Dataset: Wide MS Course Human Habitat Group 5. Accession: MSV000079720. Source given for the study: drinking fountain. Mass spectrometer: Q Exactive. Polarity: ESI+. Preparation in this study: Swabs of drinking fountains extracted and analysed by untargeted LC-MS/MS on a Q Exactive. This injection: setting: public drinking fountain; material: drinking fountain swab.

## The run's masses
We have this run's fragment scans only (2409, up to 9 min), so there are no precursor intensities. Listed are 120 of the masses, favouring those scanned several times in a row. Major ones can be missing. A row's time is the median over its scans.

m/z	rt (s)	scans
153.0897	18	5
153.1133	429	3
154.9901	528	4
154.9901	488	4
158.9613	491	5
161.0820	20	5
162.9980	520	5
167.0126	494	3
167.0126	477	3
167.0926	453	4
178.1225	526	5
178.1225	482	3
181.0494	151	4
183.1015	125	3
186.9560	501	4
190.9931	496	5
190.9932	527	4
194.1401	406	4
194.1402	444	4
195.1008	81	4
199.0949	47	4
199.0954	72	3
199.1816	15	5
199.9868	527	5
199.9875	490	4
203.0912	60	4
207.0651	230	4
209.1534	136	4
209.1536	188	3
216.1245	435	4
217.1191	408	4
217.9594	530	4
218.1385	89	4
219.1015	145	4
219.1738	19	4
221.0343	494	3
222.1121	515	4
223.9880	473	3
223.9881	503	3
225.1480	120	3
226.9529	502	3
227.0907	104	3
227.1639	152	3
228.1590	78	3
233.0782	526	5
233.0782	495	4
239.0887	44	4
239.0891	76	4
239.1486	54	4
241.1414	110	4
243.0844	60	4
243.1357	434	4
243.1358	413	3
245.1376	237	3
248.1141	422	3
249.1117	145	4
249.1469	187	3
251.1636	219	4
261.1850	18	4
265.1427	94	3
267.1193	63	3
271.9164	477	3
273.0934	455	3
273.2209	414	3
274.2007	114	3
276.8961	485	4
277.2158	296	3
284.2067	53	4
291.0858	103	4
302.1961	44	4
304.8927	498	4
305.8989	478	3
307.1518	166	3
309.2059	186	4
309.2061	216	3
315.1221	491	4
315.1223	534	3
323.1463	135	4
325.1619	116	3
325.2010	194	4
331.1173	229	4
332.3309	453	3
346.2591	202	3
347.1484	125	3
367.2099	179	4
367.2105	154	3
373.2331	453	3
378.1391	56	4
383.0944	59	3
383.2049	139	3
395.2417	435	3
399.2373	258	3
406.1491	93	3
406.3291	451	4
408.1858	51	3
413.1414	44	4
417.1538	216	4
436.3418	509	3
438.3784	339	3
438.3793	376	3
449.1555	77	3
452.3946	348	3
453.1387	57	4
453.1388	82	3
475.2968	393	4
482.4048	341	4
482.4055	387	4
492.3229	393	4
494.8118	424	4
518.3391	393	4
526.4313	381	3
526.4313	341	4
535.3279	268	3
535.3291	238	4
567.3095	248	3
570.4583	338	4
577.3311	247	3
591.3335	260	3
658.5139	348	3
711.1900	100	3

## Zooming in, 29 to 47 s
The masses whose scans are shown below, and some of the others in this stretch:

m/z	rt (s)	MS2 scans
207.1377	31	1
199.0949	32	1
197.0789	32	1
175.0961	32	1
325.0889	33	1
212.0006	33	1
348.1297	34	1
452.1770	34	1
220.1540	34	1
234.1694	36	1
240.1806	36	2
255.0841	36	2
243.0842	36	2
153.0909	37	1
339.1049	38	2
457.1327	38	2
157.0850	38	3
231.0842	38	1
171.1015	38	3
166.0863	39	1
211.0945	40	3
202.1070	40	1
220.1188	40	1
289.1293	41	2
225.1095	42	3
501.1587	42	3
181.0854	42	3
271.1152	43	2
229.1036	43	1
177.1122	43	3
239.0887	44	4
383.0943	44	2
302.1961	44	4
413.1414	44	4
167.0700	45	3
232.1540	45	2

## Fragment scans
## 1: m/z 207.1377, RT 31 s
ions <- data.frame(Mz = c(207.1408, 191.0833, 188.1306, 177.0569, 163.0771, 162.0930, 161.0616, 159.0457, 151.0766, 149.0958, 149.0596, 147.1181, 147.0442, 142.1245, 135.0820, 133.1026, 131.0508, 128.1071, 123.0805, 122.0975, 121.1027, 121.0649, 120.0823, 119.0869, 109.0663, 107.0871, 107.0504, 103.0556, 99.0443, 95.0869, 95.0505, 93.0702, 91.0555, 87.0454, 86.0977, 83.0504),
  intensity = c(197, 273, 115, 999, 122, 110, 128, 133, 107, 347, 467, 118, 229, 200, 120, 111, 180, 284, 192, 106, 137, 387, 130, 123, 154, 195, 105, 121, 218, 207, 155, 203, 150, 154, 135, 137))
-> Losses from the precursor: C4H8 to 151.0766, C2H4O2 to 147.1181. By mass alone: 121.0649 C8H9O+, 99.0443 C5H7O2+, 93.0702 C7H9+. Formula: undetermined. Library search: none.

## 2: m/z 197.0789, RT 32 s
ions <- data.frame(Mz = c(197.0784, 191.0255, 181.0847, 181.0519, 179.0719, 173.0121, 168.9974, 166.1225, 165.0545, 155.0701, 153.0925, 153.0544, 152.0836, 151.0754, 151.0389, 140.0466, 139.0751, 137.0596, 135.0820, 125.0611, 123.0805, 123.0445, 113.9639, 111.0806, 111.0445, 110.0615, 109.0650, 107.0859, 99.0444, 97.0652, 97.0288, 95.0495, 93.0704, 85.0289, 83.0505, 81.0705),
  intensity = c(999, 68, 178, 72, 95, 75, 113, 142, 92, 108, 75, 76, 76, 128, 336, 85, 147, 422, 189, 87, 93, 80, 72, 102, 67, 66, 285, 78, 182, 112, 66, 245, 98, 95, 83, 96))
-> Composition C8H14NaO4+; not identified further. Another ion of the same compound would help confirm this.

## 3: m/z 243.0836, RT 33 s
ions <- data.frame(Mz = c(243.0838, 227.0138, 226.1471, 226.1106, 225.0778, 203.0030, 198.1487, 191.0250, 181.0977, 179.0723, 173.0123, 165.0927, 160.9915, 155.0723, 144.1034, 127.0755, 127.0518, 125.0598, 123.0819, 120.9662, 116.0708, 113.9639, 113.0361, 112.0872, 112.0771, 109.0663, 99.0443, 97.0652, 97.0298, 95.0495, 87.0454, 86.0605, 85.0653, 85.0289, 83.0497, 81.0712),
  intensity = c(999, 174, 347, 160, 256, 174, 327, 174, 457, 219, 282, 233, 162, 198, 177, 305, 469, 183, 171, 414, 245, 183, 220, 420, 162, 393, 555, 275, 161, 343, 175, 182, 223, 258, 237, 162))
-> Composition C9H16NaO6+; not identified further. Another ion of the same compound would help confirm this.

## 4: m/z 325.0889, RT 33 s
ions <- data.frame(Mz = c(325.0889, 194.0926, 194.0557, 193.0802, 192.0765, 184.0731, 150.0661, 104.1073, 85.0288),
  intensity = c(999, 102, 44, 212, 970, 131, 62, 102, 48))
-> Ion formula probably C13H18NaO8+.
Annotated peaks: 325.0889 = C13H18NaO8+ (precursor) | 85.0288 = C4H5O2+

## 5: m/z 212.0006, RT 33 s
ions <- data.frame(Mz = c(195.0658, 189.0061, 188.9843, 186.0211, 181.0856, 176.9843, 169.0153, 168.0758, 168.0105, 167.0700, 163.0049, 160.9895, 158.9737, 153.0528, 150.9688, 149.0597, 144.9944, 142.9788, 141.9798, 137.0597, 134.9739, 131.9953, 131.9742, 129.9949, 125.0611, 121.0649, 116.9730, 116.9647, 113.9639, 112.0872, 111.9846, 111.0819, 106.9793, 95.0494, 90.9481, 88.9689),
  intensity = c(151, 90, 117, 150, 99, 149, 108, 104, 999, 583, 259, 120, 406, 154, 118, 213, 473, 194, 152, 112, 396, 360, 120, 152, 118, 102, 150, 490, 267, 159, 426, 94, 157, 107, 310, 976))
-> Probably not a sample metabolite as such: iron adduct ion, FeC7H10NO3+.

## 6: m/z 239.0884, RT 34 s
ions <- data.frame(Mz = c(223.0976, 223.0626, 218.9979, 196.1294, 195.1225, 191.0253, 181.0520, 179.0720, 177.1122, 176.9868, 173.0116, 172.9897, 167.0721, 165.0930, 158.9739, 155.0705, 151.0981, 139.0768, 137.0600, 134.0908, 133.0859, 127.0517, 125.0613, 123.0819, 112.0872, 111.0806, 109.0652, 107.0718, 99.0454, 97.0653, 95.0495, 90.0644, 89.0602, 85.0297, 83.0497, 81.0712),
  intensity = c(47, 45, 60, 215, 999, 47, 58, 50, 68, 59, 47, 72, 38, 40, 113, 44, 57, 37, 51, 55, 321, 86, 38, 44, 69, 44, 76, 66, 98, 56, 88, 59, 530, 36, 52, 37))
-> Composition C10H16NaO5+; not identified further. A better scan would help confirm this. Some main peaks are unassigned, so the spectrum may be mixed.

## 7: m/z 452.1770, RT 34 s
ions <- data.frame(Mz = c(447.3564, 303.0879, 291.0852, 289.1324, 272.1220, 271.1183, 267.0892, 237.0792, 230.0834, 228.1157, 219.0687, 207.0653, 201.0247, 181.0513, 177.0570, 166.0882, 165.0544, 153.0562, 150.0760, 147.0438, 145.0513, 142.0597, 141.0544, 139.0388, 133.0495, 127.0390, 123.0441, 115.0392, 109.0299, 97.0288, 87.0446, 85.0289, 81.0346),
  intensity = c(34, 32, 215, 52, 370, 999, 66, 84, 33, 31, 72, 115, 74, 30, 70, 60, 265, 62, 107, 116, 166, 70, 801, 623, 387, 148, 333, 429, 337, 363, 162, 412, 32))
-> [M+NH4]+ of C18H26O12; a weak lead is COc1cc(OC2OC(COC3OCC(O)(CO)C3O)C(O)C(O)C2O)ccc1O or something close to it.
Annotated peaks: 291.0852 = C15H15O6+ | 271.1183 = C13H19O6+ | 207.0653 = C11H11O4+ | 165.0544 = C9H9O3+ | 150.0760 = C5H12NO4+ | 147.0438 = C9H7O2+ | 141.0544 = C7H9O3+ | 139.0388 = C7H7O3+ | 133.0495 = C5H9O4+ | 127.0390 = C6H7O3+ | 123.0441 = C7H7O2+ | 115.0392 = C5H7O3+ | 97.0288 = C5H5O2+ | 87.0446 = C4H7O2+ | 85.0289 = C4H5O2+

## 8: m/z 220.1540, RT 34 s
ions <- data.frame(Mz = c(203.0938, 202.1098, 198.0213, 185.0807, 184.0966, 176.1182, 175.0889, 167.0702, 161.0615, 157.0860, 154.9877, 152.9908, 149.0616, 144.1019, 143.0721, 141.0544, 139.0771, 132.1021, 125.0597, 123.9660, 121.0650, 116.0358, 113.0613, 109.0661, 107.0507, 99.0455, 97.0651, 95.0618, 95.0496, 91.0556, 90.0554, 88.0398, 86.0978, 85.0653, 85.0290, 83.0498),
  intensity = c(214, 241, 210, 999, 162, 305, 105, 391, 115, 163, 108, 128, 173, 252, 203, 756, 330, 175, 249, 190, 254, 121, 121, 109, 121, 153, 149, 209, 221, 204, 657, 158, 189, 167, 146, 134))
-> Composition C10H22NO4+; not identified further. Another ion of the same compound would help confirm this. Some main peaks are unassigned, so the spectrum may be mixed.

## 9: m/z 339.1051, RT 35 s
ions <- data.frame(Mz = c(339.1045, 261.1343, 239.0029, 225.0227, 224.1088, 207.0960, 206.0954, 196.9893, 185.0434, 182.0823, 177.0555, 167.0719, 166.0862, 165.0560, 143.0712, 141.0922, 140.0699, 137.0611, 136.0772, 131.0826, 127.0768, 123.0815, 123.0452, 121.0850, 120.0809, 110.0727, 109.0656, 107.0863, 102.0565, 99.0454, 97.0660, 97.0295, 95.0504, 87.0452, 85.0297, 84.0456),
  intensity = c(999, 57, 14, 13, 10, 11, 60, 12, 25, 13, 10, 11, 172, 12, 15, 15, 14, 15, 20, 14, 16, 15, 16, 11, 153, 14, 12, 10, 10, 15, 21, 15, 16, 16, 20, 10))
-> By mass alone: 120.0809 C8H10N+, 107.0863 C8H11+. Possible markers: 120.0809 (phenylalanine immonium). Formula: undetermined. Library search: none.

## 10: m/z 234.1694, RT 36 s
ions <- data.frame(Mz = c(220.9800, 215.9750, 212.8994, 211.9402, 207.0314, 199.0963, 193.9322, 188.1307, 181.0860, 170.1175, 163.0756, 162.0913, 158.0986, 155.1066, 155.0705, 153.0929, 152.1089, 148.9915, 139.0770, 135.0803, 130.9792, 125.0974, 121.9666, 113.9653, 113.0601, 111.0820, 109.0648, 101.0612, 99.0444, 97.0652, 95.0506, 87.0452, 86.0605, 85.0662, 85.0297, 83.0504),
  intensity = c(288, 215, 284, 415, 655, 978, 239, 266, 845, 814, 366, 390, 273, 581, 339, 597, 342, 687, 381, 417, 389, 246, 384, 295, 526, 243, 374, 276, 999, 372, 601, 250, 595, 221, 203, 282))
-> Ion formula probably C11H24NO4+. Some main peaks are unassigned, so the spectrum may be mixed.

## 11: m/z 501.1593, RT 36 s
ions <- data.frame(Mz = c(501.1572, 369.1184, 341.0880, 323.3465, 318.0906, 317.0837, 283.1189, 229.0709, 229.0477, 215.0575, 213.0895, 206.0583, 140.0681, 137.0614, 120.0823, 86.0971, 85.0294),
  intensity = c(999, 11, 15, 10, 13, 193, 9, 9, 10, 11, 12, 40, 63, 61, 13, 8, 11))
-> [M+Na]+ of C20H30O13; a weak lead is COc1cc(OC)c(OC2OC(COC3OCC(O)(CO)C3O)C(O)C(O)C2O)c(OC)c1 or something close to it. Likely class: Organooxygen compounds.
Annotated peaks: 501.1572 = C20H30NaO13+ (precursor) | 369.1184 = C17H21O9+ | 341.0880 = C15H17O9+ | 317.0837 = C11H18NaO9+ | 283.1189 = C14H19O6+ | 229.0709 = C10H13O6+ | 229.0477 = C11H10NaO4+ | 213.0895 = C12H14NaO2+ | 206.0583 = C11H10O4+• | 85.0294 = C4H5O2+

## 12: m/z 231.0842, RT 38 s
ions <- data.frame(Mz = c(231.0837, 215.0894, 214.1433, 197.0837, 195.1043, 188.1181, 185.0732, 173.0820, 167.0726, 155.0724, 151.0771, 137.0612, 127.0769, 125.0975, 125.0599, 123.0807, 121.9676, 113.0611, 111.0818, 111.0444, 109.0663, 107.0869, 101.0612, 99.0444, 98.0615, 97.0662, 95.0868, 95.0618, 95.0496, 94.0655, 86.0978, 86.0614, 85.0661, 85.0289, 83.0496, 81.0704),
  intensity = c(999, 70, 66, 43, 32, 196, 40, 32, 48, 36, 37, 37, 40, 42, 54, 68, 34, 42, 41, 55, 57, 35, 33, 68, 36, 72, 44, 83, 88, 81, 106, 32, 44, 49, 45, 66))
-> By mass alone: 95.0496 C6H7O+, 94.0655 C6H8N+, 81.0704 C6H9+. Formula: undetermined. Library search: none.

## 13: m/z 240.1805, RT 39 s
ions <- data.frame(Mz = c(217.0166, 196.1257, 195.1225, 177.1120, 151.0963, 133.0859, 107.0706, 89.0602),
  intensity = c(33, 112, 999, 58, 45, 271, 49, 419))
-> [M+NH4]+ of C10H22O5, probably 3,6,9,12-Tetraoxatetradecan-1-ol, CCOCCOCCOCCOCCO. Likely class: Organooxygen compounds.
Possible structures for C10H22O5 [M+NH4]+ (probability): 3,6,9,12-Tetraoxatetradecan-1-ol, CCOCCOCCOCCOCCO (72%) | not listed (28%)
Annotated peaks: 195.1225 = C8H19O5+ (C2H7N lost) | 177.1120 = C8H17O4+ | 151.0963 = C6H15O4+ (piece *OCCOCCOCCO) | 107.0706 = C4H11O3+ (piece *OCCOCCO) | 89.0602 = C4H9O2+

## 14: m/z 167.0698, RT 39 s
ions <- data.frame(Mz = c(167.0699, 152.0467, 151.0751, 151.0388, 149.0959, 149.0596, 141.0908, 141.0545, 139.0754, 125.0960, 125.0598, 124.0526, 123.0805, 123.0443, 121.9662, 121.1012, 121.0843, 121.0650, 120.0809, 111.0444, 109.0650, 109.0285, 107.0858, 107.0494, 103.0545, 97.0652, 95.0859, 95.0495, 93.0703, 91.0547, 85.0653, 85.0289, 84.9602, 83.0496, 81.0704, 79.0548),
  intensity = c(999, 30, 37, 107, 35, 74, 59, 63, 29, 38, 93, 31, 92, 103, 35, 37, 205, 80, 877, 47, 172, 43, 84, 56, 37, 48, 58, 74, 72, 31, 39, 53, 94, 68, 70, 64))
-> Losses from the precursor: C2H2O to 125.0598. By mass alone: 141.0545 C7H9O3+, 125.0598 C7H9O2+, 123.0443 C7H7O2+, 121.0650 C8H9O+, 111.0444 C6H7O2+, 109.0650 C7H9O+, 107.0858 C8H11+, 107.0494 C7H7O+, 97.0652 C6H9O+, 95.0859 C7H11+, 95.0495 C6H7O+, 93.0703 C7H9+, 85.0289 C4H5O2+, 83.0496 C5H7O+, 81.0704 C6H9+, 79.0548 C6H7+. Formula: undetermined. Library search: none.

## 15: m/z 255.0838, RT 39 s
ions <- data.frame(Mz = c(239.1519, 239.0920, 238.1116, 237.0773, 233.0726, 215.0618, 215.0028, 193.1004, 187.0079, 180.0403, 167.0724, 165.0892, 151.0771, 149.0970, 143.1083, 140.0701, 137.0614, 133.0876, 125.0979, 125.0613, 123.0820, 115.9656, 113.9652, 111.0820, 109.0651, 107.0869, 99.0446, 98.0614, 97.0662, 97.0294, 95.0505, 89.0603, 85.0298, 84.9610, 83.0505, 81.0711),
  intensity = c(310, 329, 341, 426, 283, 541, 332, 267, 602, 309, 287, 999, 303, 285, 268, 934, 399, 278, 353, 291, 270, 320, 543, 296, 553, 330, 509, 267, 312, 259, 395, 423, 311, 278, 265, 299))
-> By mass alone: 109.0651 C7H9O+, 99.0446 C5H7O2+, 89.0603 C4H9O2+. Possible markers: 89.0603 (polyethylene glycol unit). Formula: undetermined. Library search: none.

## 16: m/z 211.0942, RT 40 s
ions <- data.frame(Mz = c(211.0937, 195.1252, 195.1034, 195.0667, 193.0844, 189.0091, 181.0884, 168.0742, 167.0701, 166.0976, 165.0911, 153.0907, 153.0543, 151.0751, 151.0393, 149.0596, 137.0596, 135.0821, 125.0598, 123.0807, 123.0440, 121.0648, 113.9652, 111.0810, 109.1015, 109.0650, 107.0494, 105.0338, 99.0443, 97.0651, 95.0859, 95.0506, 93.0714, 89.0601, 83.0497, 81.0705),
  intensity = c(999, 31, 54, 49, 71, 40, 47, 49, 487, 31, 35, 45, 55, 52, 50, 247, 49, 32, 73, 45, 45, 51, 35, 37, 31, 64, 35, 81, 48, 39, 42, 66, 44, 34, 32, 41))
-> Composition C9H16NaO4+; not identified further. Another ion of the same compound would help confirm this.

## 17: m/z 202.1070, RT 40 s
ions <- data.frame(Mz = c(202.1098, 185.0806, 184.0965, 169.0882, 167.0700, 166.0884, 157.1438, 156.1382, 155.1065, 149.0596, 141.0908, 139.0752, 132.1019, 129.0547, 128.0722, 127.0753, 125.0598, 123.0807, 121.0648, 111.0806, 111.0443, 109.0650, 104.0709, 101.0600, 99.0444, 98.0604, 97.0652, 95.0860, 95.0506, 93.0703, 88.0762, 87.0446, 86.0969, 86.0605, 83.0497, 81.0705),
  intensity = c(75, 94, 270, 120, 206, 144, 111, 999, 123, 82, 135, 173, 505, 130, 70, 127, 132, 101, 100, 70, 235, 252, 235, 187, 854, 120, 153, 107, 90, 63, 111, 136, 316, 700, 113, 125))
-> Composition C9H16NO4+; not identified further.
Annotated peaks: 202.1098 = C9H16NO4+ (precursor) | 185.0806 = C9H13O4+ (NH3 lost) | 184.0965 = C9H14NO3+ (H2O lost) | 167.0700 = C9H11O3+ (H2O + NH3 lost) | 149.0596 = C9H9O2+ (2 H2O + NH3 lost) | 141.0908 = C8H13O2+ (CH3NO2 lost) | 139.0752 = C8H11O2+ (CH5NO2 lost) | 132.1019 = C6H14NO2+ (C3H2O2 lost) | 129.0547 = C6H9O3+ (C3H7NO lost) | 127.0753 = C7H11O2+ (C2H5NO2 lost) | 125.0598 = C7H9O2+ (C2H7NO2 lost) | 121.0648 = C8H9O+ | 111.0806 = C7H11O+ (C2H5NO3 lost) | 111.0443 = C6H7O2+ (C3H9NO2 lost) | 109.0650 = C7H9O+ (C2H7NO3 lost) | 104.0709 = C4H10NO2+ (C5H6O2 lost) | 101.0600 = C5H9O2+ | 99.0444 = C5H7O2+ | 98.0604 = C5H8NO+ | 97.0652 = C6H9O+ | 95.0860 = C7H11+ | 93.0703 = C7H9+ | 88.0762 = C4H10NO+ | 87.0446 = C4H7O2+ | 86.0969 = C5H12N+ | 86.0605 = C4H8NO+ | 83.0497 = C5H7O+ | 81.0705 = C6H9+

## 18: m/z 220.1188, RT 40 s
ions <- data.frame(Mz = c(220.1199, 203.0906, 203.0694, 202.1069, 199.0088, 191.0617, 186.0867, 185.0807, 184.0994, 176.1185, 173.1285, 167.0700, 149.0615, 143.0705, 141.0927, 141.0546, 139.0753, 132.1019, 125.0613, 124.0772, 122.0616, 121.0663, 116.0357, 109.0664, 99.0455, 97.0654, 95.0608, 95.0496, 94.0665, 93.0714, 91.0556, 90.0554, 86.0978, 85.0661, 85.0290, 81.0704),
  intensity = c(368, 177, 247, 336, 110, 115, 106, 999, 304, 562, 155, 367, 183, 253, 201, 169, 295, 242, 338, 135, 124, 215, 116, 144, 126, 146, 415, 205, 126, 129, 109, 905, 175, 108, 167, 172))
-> Composition C9H18NO5+; not identified further. A better scan would help confirm this.

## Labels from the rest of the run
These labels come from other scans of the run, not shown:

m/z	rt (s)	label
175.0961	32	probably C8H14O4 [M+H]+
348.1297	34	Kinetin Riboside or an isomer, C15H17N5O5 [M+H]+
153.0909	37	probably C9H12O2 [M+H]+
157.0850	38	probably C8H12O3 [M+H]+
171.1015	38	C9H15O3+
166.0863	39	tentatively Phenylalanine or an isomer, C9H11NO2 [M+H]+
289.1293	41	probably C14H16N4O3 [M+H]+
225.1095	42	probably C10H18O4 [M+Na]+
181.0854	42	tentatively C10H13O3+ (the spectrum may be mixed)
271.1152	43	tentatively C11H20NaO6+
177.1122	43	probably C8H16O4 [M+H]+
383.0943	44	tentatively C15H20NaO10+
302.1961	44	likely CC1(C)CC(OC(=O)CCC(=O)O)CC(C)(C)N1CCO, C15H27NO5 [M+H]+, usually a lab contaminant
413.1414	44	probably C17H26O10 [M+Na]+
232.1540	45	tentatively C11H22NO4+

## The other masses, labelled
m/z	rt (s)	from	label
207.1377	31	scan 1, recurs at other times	no label (perhaps background, or a peak's tail)
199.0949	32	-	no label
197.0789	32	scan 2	probably C8H14NaO4+
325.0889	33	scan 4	tentatively C13H18NaO8+
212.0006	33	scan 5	probably an iron adduct ion
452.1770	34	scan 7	tentatively COc1cc(OC2OC(COC3OCC(O)(CO)C3O)C(O)C(O)C2O)ccc1O or an isomer, C18H26O12 [M+NH4]+
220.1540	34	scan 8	probably C10H22NO4+ (the spectrum may be mixed)
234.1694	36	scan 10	tentatively C11H24NO4+ (the spectrum may be mixed)
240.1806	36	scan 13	likely 3,6,9,12-Tetraoxatetradecan-1-ol, C10H22O5 [M+NH4]+, usually a lab contaminant
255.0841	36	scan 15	no label
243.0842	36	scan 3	probably C9H16NaO6+
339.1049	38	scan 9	no label
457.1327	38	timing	probably [M+Na]+ of the molecule that gives 452.1770 (C18H26O12)
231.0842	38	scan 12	no label
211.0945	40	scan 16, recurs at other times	probably C9H16NaO4+ (perhaps background, or a peak's tail)
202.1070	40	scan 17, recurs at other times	C9H16NO4+ (perhaps background, or a peak's tail)
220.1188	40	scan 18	probably C9H18NO5+
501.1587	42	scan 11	tentatively COc1cc(OC)c(OC2OC(COC3OCC(O)(CO)C3O)C(O)C(O)C2O)c(OC)c1 or an isomer, C20H30O13 [M+Na]+
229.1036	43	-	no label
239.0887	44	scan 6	probably C10H16NaO5+ (the spectrum may be mixed)
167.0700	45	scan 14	no label

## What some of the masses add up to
- At 34 s, 2 masses probably come from one molecule, tentatively COc1cc(OC2OC(COC3OCC(O)(CO)C3O)C(O)C(O)C2O)ccc1O or an isomer (C18H26O12): 452.1770 [M+NH4]+ and 457.1327 [M+Na]+.